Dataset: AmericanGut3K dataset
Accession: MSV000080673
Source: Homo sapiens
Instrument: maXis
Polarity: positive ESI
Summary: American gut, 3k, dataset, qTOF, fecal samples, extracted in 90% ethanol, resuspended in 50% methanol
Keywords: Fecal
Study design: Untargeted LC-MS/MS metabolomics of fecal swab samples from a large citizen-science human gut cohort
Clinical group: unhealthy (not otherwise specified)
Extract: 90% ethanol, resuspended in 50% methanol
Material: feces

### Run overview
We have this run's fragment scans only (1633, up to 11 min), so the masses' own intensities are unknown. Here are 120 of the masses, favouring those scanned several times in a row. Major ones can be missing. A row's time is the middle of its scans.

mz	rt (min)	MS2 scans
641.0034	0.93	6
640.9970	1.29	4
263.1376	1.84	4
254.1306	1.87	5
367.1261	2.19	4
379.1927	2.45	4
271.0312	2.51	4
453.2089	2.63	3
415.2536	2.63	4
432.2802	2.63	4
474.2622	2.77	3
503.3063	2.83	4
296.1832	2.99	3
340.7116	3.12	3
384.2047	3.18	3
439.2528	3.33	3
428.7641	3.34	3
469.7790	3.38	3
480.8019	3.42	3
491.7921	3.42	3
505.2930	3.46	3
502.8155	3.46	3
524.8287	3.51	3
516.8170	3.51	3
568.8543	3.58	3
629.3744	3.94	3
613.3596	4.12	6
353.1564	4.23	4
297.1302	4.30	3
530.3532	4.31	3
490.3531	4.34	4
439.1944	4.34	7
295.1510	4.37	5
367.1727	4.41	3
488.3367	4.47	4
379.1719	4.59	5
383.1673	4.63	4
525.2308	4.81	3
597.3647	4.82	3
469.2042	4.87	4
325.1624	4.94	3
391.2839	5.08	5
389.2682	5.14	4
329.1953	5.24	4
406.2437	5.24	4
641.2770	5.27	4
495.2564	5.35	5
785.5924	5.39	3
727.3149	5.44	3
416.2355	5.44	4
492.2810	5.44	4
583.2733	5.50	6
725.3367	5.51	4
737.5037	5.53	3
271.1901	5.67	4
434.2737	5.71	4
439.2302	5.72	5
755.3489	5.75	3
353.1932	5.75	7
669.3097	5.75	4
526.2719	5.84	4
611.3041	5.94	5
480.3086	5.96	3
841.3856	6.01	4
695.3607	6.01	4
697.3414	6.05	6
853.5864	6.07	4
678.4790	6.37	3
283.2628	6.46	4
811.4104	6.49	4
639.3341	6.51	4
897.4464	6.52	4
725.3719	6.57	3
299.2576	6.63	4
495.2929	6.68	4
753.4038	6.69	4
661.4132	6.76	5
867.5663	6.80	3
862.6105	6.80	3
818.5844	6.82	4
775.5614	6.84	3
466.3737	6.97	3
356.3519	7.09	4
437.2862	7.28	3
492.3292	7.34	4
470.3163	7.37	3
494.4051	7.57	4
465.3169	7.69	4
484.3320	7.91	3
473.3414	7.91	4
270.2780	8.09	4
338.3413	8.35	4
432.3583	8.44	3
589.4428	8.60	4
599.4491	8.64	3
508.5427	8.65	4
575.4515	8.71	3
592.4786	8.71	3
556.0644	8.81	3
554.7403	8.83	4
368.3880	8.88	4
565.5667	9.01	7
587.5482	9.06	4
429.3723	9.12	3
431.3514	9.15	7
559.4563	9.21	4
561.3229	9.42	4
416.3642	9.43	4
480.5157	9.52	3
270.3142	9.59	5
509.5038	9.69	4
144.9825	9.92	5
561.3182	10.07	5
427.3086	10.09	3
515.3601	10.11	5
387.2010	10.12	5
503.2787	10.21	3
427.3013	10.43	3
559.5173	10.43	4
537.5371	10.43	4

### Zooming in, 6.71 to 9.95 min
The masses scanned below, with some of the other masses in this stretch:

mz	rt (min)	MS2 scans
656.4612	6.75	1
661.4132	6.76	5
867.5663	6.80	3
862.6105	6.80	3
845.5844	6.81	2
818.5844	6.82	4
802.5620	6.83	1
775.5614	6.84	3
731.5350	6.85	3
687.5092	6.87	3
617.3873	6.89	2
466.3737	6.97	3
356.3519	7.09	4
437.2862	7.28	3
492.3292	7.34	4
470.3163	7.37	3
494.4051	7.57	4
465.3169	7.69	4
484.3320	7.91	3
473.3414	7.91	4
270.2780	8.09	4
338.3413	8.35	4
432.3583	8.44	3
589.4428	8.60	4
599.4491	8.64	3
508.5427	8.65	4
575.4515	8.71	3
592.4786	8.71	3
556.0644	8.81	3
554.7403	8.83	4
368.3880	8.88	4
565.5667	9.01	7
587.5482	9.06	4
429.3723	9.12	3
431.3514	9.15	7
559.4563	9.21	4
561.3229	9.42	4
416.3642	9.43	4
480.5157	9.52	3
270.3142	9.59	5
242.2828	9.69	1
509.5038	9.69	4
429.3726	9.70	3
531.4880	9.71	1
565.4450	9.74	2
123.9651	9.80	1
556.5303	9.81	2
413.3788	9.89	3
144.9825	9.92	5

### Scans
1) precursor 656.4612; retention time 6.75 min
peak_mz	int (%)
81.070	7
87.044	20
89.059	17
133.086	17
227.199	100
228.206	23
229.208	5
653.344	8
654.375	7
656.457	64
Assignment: [M+NH4]+ of C32H62O12; a weak lead is CCCCCCCCCCCC(=O)OCCOCCOCCOCCOCCOCCOCCOCCOCCOC(C)=O or something close to it. Class: Fatty Acyls. This scan alone may not settle the call.
Annotated peaks:
81.070 C6H9+
87.044 C4H7O2+
89.059 C4H9O2+
133.086 C6H13O3+
227.199 C14H27O2+
656.457 precursor

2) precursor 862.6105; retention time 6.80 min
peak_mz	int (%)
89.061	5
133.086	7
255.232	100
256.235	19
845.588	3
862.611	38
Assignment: [M+NH4]+ of C42H84O16; probably CCCCCCCCCCCCCC(=O)OCCOCCOCCOCCOCCOCCOCCOCCOCCOCCOCCOCCOCCOCCO or a near isomer.
Annotated peaks:
133.086 C6H13O3+
255.232 C16H31O2+
862.611 precursor

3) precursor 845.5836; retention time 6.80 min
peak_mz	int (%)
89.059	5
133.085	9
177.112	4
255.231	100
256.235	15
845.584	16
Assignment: Comes out with scan 2, and the two masses fit one molecule, C42H84O16, as [M+NH4]+ there and [M+H]+ here. [M+H]+ of C42H84O16; a weak lead is CCCCCCCCCCCCCC(=O)OCCOCCOCCOCCOCCOCCOCCOCCOCCOCCOCCOCCOCCOCCO or something close to it.
Annotated peaks:
89.059 C4H9O2+
133.085 C6H13O3+
255.231 C16H31O2+
845.584 precursor

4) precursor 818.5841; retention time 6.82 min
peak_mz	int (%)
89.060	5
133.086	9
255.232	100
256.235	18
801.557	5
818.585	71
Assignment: [M+NH4]+ of C40H80O15; probably CCCCCCCCCCCCCC(=O)OCCOCCOCCOCCOCCOCCOCCOCCOCCOCCOCCOCCOCCO or a near isomer.
Annotated peaks:
89.060 C4H9O2+
133.086 C6H13O3+
255.232 C16H31O2+
801.557 C40H81O15+
818.585 precursor

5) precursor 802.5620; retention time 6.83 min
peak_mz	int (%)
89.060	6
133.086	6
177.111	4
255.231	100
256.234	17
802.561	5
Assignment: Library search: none. No formula scored well. Low-mass fragments fit 133.086 C6H13O3+, 89.060 C4H9O2+.

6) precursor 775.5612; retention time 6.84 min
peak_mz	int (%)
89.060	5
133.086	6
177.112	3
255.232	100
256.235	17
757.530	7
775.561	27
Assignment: Tentative composition C39H81O14+. What was isolated is the M+2 isotope of that ion.

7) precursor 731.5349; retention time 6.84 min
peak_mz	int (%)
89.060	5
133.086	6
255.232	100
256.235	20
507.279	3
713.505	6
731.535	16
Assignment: Tentative composition C37H77O13+. What was isolated is the M+2 isotope of that ion.

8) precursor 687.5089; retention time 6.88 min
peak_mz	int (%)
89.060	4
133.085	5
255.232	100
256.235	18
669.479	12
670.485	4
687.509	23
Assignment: Tentative composition C35H73O12+. Class: Organooxygen compounds. What was isolated is the M+2 isotope of that ion.

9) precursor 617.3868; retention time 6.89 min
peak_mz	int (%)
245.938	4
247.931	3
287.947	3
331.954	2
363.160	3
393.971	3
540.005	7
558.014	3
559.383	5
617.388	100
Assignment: Tentative composition C30H58NaO11+. This scan alone may not settle the call.

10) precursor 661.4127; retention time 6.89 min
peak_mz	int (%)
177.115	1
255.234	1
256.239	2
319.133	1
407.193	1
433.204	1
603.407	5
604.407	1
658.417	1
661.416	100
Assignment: Appears at about the same time as scan 1, and the two masses fit one molecule, C32H62O12, as [M+NH4]+ there and [M+Na]+ here. That would make the ion C32H62NaO12+.

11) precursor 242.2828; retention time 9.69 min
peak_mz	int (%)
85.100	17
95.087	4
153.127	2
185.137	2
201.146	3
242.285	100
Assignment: Composition C16H36N+; not identified further. This scan alone may not settle the call.

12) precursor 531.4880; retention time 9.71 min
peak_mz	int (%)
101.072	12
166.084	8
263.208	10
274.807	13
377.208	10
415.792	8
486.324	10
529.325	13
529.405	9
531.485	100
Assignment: Tentative composition C32H64N2NaO2+. Another ion of the same compound would help confirm this.

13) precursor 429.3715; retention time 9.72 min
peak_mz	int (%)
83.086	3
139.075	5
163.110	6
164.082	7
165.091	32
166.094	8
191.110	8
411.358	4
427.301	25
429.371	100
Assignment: Composition C29H49O2+; not identified further. This scan alone may not settle the call.

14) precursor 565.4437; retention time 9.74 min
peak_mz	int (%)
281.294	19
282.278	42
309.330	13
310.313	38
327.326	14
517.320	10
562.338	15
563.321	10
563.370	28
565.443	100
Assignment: Tentative composition C32H62NaO6+. Another ion of the same compound would help confirm this.

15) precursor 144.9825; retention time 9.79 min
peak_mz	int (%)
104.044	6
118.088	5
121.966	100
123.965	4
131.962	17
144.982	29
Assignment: Reads as inorganic or metal-containing ion.

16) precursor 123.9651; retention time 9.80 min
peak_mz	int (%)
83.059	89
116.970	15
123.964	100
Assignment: Reads as inorganic or metal-containing ion. This scan alone may not settle the call.

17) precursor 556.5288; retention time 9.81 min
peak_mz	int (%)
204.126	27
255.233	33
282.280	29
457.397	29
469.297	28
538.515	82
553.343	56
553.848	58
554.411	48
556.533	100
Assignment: Tentative composition C34H70NO4+. Some main peaks are unassigned, so the spectrum may be mixed.

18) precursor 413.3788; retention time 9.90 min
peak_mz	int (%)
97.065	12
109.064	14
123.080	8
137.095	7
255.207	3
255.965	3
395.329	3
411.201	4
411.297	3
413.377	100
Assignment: Tentative composition C29H49O+.

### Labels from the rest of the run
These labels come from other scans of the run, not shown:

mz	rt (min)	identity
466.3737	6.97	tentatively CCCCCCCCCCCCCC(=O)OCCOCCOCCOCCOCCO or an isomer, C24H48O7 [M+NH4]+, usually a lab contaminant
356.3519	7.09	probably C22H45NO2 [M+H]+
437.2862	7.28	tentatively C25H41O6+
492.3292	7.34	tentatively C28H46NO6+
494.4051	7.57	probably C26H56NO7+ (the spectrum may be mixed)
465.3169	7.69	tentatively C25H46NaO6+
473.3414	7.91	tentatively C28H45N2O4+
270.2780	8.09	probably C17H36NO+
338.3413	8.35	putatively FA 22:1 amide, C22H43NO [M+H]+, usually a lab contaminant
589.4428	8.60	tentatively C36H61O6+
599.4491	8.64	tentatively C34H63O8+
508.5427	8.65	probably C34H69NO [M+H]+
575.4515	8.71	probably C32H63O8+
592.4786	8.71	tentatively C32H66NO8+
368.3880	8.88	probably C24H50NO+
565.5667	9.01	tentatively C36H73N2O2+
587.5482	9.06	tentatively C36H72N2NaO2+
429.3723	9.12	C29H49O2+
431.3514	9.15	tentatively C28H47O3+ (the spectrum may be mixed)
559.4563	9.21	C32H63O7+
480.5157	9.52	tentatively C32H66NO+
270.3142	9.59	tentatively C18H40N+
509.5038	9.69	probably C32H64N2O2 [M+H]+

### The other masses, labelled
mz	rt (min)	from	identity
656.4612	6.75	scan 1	tentatively CCCCCCCCCCCC(=O)OCCOCCOCCOCCOCCOCCOCCOCCOCCOC(C)=O or an isomer, C32H62O12 [M+NH4]+, usually a lab contaminant
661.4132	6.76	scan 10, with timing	probably [M+Na]+ of the molecule that gives 656.4612 (C32H62O12), usually a lab contaminant
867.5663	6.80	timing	probably [M+Na]+ of the molecule that gives 862.6105 (C42H84O16), usually a lab contaminant
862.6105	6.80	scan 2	likely CCCCCCCCCCCCCC(=O)OCCOCCOCCOCCOCCOCCOCCOCCOCCOCCOCCOCCOCCOCCO or an isomer, C42H84O16 [M+NH4]+, usually a lab contaminant
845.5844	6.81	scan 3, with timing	probably [M+H]+ of the molecule that gives 862.6105 (C42H84O16), usually a lab contaminant
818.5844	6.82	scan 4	likely CCCCCCCCCCCCCC(=O)OCCOCCOCCOCCOCCOCCOCCOCCOCCOCCOCCOCCOCCO or an isomer, C40H80O15 [M+NH4]+, usually a lab contaminant
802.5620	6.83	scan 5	no label
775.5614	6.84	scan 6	perhaps an isotope peak of C39H81O14+
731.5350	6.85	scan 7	perhaps an isotope peak of C37H77O13+
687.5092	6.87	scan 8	perhaps an isotope peak of C35H73O12+
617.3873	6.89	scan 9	tentatively C30H58NaO11+
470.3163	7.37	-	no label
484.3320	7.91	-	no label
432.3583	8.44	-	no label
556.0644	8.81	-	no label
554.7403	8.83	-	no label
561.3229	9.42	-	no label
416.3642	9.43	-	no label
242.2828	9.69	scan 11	probably C16H36N+
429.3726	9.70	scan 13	probably C29H49O2+
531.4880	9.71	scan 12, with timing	probably [M+Na]+ of the molecule that gives 509.5038 (C32H64N2O2)
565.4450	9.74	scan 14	tentatively C32H62NaO6+
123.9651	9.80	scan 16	probably an inorganic or metal-containing ion
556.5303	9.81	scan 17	tentatively C34H70NO4+ (the spectrum may be mixed)
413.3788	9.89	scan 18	tentatively C29H49O+
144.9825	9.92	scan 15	probably an inorganic or metal-containing ion

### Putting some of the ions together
- At 6.75 min, 2 masses probably come from one molecule, tentatively CCCCCCCCCCCC(=O)OCCOCCOCCOCCOCCOCCOCCOCCOCCOC(C)=O or an isomer (C32H62O12), usually a lab contaminant: 656.4612 [M+NH4]+ and 661.4132 [M+Na]+.
- At 6.80 min, 3 masses probably come from one molecule, likely CCCCCCCCCCCCCC(=O)OCCOCCOCCOCCOCCOCCOCCOCCOCCOCCOCCOCCOCCOCCO or an isomer (C42H84O16), usually a lab contaminant: 862.6105 [M+NH4]+, 845.5844 [M+H]+ and 867.5663 [M+Na]+.
- At 9.69 min, 2 masses probably come from one molecule, C32H64N2O2: 509.5038 [M+H]+ and 531.4880 [M+Na]+.